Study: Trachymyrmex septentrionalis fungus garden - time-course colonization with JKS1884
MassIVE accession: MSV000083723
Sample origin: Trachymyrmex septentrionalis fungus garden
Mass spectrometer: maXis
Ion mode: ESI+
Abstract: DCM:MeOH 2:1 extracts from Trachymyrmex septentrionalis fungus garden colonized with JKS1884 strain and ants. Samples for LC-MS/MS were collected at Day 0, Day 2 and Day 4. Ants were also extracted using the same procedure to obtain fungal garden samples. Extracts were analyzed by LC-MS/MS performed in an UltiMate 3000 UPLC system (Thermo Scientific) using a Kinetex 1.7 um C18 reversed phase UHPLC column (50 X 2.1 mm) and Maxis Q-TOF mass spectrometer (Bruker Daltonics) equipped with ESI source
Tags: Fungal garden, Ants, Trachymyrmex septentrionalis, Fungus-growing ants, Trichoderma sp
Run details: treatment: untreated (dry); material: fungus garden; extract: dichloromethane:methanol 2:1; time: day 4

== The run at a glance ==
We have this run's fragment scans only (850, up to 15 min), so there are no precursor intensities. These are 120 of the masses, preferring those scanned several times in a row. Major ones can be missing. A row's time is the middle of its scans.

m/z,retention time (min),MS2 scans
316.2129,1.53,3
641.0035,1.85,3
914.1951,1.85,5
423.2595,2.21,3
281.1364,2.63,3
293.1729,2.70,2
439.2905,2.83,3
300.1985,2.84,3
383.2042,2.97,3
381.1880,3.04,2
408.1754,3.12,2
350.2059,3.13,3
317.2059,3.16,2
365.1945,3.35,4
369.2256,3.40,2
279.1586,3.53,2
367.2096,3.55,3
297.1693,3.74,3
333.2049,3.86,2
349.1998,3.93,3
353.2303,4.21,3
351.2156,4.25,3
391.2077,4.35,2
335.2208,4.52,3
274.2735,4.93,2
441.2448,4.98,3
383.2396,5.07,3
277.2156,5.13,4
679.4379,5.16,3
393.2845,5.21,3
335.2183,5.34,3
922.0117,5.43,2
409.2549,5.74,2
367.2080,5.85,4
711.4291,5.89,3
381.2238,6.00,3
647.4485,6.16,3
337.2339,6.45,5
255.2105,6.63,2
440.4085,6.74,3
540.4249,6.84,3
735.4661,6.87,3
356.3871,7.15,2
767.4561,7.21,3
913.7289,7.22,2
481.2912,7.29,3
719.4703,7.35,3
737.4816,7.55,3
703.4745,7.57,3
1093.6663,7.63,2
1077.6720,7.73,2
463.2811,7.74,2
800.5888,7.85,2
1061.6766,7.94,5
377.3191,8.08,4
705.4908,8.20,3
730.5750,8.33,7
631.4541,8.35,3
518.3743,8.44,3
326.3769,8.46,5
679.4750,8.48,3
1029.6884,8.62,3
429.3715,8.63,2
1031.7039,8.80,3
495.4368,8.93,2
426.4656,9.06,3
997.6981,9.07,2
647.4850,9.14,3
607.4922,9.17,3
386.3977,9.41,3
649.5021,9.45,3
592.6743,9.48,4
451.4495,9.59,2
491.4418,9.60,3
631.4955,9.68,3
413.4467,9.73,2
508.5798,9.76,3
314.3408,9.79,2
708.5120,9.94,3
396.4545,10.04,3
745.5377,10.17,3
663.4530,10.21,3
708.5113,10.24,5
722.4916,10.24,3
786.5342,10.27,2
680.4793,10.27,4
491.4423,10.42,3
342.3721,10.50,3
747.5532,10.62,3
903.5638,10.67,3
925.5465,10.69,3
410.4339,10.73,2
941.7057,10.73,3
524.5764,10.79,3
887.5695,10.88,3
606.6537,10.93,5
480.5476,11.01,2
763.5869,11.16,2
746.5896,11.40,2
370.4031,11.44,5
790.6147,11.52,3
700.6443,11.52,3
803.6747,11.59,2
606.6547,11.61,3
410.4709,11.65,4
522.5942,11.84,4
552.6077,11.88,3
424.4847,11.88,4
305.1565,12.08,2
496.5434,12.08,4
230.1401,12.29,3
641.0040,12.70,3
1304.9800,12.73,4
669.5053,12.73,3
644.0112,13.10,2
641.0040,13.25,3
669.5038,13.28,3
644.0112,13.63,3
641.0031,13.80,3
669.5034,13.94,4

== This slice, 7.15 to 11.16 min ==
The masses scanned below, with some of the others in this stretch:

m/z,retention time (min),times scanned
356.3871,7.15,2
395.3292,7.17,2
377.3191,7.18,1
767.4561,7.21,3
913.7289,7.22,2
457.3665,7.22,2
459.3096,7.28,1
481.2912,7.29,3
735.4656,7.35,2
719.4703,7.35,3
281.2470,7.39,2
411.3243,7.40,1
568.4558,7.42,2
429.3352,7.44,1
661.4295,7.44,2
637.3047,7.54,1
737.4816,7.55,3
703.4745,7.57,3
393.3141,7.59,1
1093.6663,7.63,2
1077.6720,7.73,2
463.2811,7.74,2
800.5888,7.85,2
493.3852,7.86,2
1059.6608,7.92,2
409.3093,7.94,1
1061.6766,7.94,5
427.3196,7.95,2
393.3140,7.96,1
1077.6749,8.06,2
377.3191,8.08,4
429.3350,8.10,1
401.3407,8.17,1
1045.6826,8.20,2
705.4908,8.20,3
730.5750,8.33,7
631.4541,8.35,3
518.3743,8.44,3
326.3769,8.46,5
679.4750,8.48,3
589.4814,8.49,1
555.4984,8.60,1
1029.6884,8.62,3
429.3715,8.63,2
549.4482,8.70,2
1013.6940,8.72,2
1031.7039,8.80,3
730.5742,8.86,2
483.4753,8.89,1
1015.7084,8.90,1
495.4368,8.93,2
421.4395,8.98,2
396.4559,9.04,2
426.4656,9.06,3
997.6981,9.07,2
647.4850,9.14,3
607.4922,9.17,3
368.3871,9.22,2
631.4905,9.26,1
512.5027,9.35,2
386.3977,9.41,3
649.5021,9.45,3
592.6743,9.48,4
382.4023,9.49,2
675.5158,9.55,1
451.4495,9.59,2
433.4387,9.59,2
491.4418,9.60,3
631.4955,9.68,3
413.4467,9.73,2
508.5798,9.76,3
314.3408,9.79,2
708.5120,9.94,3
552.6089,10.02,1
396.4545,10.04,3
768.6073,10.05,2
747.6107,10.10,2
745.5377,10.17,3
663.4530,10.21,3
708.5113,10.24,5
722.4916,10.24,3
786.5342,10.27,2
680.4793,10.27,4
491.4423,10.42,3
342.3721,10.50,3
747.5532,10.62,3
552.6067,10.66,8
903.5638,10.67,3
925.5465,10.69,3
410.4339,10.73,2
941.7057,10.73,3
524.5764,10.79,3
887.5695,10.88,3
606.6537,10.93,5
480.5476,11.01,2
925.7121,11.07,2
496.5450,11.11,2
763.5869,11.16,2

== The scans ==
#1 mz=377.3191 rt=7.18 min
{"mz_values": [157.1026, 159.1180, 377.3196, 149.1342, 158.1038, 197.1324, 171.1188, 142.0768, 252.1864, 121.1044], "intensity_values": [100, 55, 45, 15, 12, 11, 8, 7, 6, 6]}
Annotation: Ion formula probably C28H41+.
Assigned peaks:
149.1342 C11H17+
157.1026 C12H13+
159.1180 C12H15+
171.1188 C13H15+
197.1324 C15H17+
377.3196 C28H41+ precursor

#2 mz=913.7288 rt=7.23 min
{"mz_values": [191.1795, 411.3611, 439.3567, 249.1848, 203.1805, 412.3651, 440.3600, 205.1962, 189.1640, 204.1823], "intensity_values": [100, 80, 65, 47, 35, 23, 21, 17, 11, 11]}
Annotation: Composition C60H97O6+; not identified further.
Assigned peaks:
189.1640 C14H21+
191.1795 C14H23+
203.1805 C15H23+
205.1962 C15H25+
249.1848 C16H25O2+
439.3567 C30H47O2+

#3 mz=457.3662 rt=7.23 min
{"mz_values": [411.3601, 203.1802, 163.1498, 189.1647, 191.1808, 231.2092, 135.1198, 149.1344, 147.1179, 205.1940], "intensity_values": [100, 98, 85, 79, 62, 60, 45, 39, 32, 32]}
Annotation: Composition C30H49O3+; not identified further. A better scan would help confirm this.

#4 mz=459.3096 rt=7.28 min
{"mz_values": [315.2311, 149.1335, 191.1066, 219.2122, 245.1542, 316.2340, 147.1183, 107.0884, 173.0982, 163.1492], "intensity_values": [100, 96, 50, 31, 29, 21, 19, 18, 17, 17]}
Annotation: Ion C28H43O5+, likely [M+H]+ of C28H42O5; structure open.
Assigned peaks:
147.1183 C11H15+
149.1335 C11H17+
163.1492 C12H19+
191.1066 C12H15O2+
219.2122 C16H27+
245.1542 C16H21O2+
Chance of each structure for C28H42O5 [M+H]+:
Chaxine B, CC(C)C(C)C=CC(C)C1CCC2C(=CC(=O)OC3(C)CCC(O)CC3=O)C(=O)CCC21C: 19%
something else: 81%

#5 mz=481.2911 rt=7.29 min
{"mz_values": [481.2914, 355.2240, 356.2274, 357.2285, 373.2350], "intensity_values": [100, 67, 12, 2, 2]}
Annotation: Elutes with scan 4, and together they fit one molecule, C28H42O5, as [M+H]+ there and [M+Na]+ here. That would make the ion C28H42NaO5+.
Assigned peaks:
355.2240 C21H32NaO3+
481.2914 C28H42NaO5+ precursor
Chance of each structure for C28H42O5 [M+Na]+:
Chaxine B, CC(C)C(C)C=CC(C)C1CCC2C(=CC(=O)OC3(C)CCC(O)CC3=O)C(=O)CCC21C: 29%
something else: 71%

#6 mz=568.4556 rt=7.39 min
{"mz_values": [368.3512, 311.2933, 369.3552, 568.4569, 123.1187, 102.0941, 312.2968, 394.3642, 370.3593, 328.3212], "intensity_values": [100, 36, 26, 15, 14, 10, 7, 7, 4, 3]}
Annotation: Ion formula probably C33H62NO6+. A better scan would help confirm this.

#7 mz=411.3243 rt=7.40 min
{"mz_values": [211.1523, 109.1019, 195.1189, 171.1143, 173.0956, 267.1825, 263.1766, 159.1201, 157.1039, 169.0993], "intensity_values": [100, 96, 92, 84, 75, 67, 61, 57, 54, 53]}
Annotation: Ion formula probably C28H43O2+. Some main peaks are unassigned, so the spectrum may be mixed.

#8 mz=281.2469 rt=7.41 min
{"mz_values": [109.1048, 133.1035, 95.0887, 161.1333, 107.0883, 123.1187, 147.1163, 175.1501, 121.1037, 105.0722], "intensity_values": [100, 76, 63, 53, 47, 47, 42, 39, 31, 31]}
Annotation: Composition C18H33O2+; not identified further. A better scan would help confirm this. Some main peaks are unassigned, so the spectrum may be mixed.

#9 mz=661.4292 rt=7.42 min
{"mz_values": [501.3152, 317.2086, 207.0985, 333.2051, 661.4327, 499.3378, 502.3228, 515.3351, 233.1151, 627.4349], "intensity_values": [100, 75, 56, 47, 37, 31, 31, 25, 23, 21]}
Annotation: Unassigned.

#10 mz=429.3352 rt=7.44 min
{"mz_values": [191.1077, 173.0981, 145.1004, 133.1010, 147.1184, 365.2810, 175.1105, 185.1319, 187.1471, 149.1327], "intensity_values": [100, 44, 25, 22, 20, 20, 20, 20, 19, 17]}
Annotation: Ion C28H45O3+, likely [M+H]+ of C28H44O3; structure open.
Assigned peaks:
133.1010 C10H13+
147.1184 C11H15+
149.1327 C11H17+
173.0981 C12H13O+
191.1077 C12H15O2+
Chance of each structure for C28H44O3 [M+H]+:
Ergosterol peroxide, CC(C)C(C)C=CC(C)C1CCC2C1(C)CCC1C23C=CC2(CC(O)CCC12C)OO3: 23%
3beta,5alpha-dihydroxyergosta-7,22-dien-6-one, CC(C)C(C)C=CC(C)C1CCC2C3=CC(=O)C4(O)CC(O)CCC4(C)C3CCC21C: 22%
Ananstrep C, CC(C)C(C)C=CC(C)C1CCC2C3=C(CCC21C)C1(C)CCC(O)CC12OC2C3O: 7%
something else: 48%

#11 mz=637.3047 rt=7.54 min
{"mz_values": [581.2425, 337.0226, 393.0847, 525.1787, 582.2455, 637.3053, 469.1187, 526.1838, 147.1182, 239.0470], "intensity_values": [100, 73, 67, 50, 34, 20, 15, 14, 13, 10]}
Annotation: Ion formula probably C33H51O8P2+. This ion alone may not settle the call.

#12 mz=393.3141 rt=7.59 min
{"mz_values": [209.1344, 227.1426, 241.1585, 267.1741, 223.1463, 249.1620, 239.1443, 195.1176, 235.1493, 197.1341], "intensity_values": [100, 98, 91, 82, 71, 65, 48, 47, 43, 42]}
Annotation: Ion formula probably C28H41O+.

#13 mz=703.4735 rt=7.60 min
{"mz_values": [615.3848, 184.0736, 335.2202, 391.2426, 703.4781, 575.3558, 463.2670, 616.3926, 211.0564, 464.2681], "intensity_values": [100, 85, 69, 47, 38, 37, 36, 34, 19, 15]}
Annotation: No confident match or formula.

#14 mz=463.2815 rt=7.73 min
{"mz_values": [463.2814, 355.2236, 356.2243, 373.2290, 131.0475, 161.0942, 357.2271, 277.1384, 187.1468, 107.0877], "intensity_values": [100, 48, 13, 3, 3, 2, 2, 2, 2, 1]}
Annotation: Ion formula probably C28H40NaO4+. A better scan would help confirm this.

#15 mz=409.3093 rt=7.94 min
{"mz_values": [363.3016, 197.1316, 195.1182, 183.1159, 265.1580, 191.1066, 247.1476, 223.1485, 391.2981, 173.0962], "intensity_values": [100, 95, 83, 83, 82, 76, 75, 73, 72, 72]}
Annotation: Unknown.

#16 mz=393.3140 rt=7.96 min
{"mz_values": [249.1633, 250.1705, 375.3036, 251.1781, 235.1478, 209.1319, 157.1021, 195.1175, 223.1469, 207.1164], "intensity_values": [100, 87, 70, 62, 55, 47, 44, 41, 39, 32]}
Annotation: Ion formula probably C28H41O+. This ion alone may not settle the call.

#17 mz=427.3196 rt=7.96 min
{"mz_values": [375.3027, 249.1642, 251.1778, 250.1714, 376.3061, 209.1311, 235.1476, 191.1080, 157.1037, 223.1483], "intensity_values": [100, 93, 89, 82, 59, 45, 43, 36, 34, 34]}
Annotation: Composition C28H43O3+; not identified further. A better scan would help confirm this.

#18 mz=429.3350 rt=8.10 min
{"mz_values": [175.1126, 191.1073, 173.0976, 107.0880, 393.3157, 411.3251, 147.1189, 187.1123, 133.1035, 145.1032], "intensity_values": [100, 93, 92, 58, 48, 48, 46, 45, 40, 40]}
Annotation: Ion C28H45O3+, likely [M+H]+ of C28H44O3; structure open. Class: Steroids and steroid derivatives.
Assigned peaks:
173.0976 C12H13O+
175.1126 C12H15O+
187.1123 C13H15O+
191.1073 C12H15O2+
393.3157 C28H41O+
411.3251 C28H43O2+
Chance of each structure for C28H44O3 [M+H]+:
Ergosterol peroxide, CC(C)C(C)C=CC(C)C1CCC2C1(C)CCC1C23C=CC2(CC(O)CCC12C)OO3: 31%
CC(C)CC=CC(C)C1CCC2C1(C)CCC1C23C=CC2(CC(C)(O)CCC12C)OO3: 9%
CC(C)C(C)C=CC(C)C1CCC2(C)C1CCC1C3(C)CCC(O)CC34C=CC12OO4: 4%
something else: 56%

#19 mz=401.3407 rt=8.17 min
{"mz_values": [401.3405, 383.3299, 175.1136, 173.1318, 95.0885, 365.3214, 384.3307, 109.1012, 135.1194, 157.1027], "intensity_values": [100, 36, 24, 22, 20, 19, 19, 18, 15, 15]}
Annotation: Composition C27H45O2+; not identified further.

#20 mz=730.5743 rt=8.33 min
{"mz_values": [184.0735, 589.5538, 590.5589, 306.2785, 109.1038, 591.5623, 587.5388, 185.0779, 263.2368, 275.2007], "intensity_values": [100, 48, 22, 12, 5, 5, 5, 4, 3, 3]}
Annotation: Composition C41H81NO7P+; not identified further. Class: Glycerophospholipids.
Assigned peaks:
184.0735 C5H15NO4P+

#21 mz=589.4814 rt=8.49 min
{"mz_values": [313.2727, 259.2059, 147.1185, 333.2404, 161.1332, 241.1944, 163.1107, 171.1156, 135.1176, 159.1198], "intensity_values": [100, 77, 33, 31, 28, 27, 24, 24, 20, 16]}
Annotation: By mass alone: 161.1332 C12H17+, 147.1185 C11H15+, 135.1176 C10H15+.

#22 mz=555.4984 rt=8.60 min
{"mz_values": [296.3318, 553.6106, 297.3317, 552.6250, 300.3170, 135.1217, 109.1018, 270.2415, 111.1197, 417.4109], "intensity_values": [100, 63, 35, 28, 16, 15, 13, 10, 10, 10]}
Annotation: By mass alone: 109.1018 C8H13+.

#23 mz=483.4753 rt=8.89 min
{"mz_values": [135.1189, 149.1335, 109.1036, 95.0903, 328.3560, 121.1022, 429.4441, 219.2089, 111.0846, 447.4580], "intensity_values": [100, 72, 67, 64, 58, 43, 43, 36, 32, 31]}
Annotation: Precursor loses 2 H2O to 447.4580. By mass alone: 149.1335 C11H17+, 121.1022 C9H13+.

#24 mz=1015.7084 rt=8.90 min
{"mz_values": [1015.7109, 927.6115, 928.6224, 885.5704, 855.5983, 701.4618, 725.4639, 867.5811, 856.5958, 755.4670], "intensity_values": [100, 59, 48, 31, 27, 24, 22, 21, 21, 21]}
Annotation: Not annotated.

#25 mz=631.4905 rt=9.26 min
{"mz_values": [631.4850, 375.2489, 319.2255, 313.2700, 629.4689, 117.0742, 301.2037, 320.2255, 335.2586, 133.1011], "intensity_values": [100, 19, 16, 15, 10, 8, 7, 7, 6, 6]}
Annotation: Unknown.

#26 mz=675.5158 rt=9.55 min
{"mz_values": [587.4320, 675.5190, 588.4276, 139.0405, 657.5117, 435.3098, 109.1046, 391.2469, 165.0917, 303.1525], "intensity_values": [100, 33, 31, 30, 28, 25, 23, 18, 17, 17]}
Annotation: Precursor loses H2O to 657.5117. By mass alone: 139.0405 C7H7O3+.

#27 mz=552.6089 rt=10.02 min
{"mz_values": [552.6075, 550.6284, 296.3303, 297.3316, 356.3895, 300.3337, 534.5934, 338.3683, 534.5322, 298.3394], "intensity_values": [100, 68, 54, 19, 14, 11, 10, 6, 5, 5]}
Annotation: Ion formula probably C37H78NO+.

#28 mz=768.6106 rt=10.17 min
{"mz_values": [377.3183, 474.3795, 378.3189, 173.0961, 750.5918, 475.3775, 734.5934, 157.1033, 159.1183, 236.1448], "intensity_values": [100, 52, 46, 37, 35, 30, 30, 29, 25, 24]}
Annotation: Ion formula probably C48H82NO6+.

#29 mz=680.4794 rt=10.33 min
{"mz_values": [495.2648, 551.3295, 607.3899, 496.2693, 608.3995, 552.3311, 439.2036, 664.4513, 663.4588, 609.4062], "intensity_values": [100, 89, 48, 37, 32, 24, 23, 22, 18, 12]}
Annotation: Ion formula probably C42H67NO4P+.

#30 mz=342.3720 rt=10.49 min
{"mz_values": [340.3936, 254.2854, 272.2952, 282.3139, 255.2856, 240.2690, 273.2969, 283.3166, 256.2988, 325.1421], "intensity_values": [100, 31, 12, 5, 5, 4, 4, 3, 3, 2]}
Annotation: Ion formula probably C22H48NO+. The call may need more than this one scan. Some main peaks are unassigned, so the spectrum may be mixed.

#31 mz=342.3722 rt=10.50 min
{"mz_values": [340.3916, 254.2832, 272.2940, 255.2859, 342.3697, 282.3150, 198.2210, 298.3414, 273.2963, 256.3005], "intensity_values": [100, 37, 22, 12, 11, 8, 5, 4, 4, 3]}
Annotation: Ion formula probably C22H48NO+. The call may need more than this one scan. Some main peaks are unassigned, so the spectrum may be mixed.

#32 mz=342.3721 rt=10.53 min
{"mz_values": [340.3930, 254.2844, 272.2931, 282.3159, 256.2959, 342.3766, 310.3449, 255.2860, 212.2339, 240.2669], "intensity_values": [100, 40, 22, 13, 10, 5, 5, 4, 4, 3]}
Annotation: Ion formula probably C22H48NO+. The call may need more than this one scan.

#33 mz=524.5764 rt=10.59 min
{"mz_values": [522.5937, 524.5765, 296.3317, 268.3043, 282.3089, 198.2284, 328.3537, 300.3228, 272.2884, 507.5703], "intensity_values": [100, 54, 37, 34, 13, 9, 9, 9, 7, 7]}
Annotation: Ion formula probably C35H74NO+. A better scan would help confirm this. Some main peaks are unassigned, so the spectrum may be mixed.

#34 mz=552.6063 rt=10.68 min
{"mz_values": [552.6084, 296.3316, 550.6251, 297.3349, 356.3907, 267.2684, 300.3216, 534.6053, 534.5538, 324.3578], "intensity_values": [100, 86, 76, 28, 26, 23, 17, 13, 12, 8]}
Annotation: Ion formula probably C37H78NO+.

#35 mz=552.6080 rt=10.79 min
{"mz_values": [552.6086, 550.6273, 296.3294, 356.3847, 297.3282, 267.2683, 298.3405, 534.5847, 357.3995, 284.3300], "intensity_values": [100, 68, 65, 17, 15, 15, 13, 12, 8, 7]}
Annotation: Ion formula probably C37H78NO+.

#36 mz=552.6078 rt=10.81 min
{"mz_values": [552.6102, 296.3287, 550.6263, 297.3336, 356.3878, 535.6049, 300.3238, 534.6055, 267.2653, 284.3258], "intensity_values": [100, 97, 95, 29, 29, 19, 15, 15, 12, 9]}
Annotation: Ion formula probably C37H78NO+.

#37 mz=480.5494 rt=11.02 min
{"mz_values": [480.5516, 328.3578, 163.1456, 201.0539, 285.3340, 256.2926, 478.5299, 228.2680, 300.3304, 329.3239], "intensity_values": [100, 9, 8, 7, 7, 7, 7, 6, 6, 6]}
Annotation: Ion formula probably C33H70N+.

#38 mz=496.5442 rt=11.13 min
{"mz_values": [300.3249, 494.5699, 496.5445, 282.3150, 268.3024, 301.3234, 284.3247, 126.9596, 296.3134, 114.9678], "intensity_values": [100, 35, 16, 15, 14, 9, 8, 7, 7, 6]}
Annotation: Composition C33H70NO+; not identified further. A better scan would help confirm this.

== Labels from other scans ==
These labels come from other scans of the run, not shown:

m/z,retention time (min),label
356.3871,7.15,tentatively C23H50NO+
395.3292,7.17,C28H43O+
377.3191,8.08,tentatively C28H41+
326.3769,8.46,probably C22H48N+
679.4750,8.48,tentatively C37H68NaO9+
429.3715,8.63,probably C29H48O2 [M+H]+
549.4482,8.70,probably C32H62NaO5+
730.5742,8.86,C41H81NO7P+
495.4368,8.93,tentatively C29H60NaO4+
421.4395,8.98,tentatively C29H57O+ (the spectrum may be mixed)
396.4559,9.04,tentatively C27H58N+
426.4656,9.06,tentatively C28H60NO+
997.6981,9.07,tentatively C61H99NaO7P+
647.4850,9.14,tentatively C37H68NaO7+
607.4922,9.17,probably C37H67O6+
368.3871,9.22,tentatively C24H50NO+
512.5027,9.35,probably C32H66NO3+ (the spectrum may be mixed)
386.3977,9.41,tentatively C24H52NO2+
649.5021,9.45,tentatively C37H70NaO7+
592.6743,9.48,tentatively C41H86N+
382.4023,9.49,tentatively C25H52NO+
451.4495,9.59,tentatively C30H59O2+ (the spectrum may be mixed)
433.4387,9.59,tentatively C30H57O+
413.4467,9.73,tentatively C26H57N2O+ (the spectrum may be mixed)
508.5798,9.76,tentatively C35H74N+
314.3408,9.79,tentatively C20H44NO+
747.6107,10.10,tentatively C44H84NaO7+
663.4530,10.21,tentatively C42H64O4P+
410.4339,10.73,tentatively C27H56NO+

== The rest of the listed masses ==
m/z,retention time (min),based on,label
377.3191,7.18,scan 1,tentatively C28H41+
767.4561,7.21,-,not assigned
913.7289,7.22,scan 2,C60H97O6+
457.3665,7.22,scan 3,probably C30H49O3+
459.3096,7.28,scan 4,probably C28H42O5 [M+H]+
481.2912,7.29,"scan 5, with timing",probably [M+Na]+ of the molecule that gives 459.3096 (C28H42O5)
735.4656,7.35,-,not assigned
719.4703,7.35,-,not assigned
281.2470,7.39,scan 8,probably C18H33O2+ (the spectrum may be mixed)
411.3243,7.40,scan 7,tentatively C28H43O2+ (the spectrum may be mixed)
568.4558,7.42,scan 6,tentatively C33H62NO6+
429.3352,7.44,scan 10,probably C28H44O3 [M+H]+
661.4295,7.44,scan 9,not assigned
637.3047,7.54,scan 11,tentatively C33H51O8P2+
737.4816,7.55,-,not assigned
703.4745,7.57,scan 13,not assigned
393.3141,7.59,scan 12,tentatively C28H41O+
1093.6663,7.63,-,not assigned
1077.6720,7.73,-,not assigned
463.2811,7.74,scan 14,tentatively C28H40NaO4+
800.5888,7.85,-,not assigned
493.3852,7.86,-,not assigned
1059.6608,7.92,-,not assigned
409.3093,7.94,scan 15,not assigned
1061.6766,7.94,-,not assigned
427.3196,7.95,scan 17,probably C28H43O3+
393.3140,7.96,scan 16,tentatively C28H41O+
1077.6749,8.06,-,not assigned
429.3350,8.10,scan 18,probably C28H44O3 [M+H]+
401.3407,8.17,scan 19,probably C27H45O2+
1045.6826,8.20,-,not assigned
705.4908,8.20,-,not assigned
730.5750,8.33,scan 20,C41H81NO7P+
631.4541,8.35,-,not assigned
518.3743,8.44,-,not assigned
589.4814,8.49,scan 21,not assigned
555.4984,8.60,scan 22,not assigned
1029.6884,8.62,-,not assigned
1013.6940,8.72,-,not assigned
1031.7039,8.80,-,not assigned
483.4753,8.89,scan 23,not assigned
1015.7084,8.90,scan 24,not assigned
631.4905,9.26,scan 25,not assigned
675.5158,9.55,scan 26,not assigned
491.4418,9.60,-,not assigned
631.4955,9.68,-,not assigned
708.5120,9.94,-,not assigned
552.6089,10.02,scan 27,tentatively C37H78NO+
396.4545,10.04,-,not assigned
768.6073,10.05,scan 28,tentatively C48H82NO6+
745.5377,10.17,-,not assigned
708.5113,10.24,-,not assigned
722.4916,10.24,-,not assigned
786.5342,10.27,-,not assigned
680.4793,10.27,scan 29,tentatively C42H67NO4P+
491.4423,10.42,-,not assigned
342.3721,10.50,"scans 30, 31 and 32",tentatively C22H48NO+ (the spectrum may be mixed)
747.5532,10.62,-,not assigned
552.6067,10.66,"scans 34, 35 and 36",tentatively C37H78NO+
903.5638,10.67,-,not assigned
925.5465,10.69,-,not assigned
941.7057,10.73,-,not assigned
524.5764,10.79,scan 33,tentatively C35H74NO+ (the spectrum may be mixed)
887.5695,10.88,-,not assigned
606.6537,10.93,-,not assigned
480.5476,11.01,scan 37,tentatively C33H70N+
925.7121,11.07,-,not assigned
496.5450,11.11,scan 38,probably C33H70NO+
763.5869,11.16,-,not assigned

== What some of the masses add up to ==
- At 7.28 min, 2 masses probably come from one molecule, C28H42O5: 459.3096 [M+H]+ and 481.2912 [M+Na]+.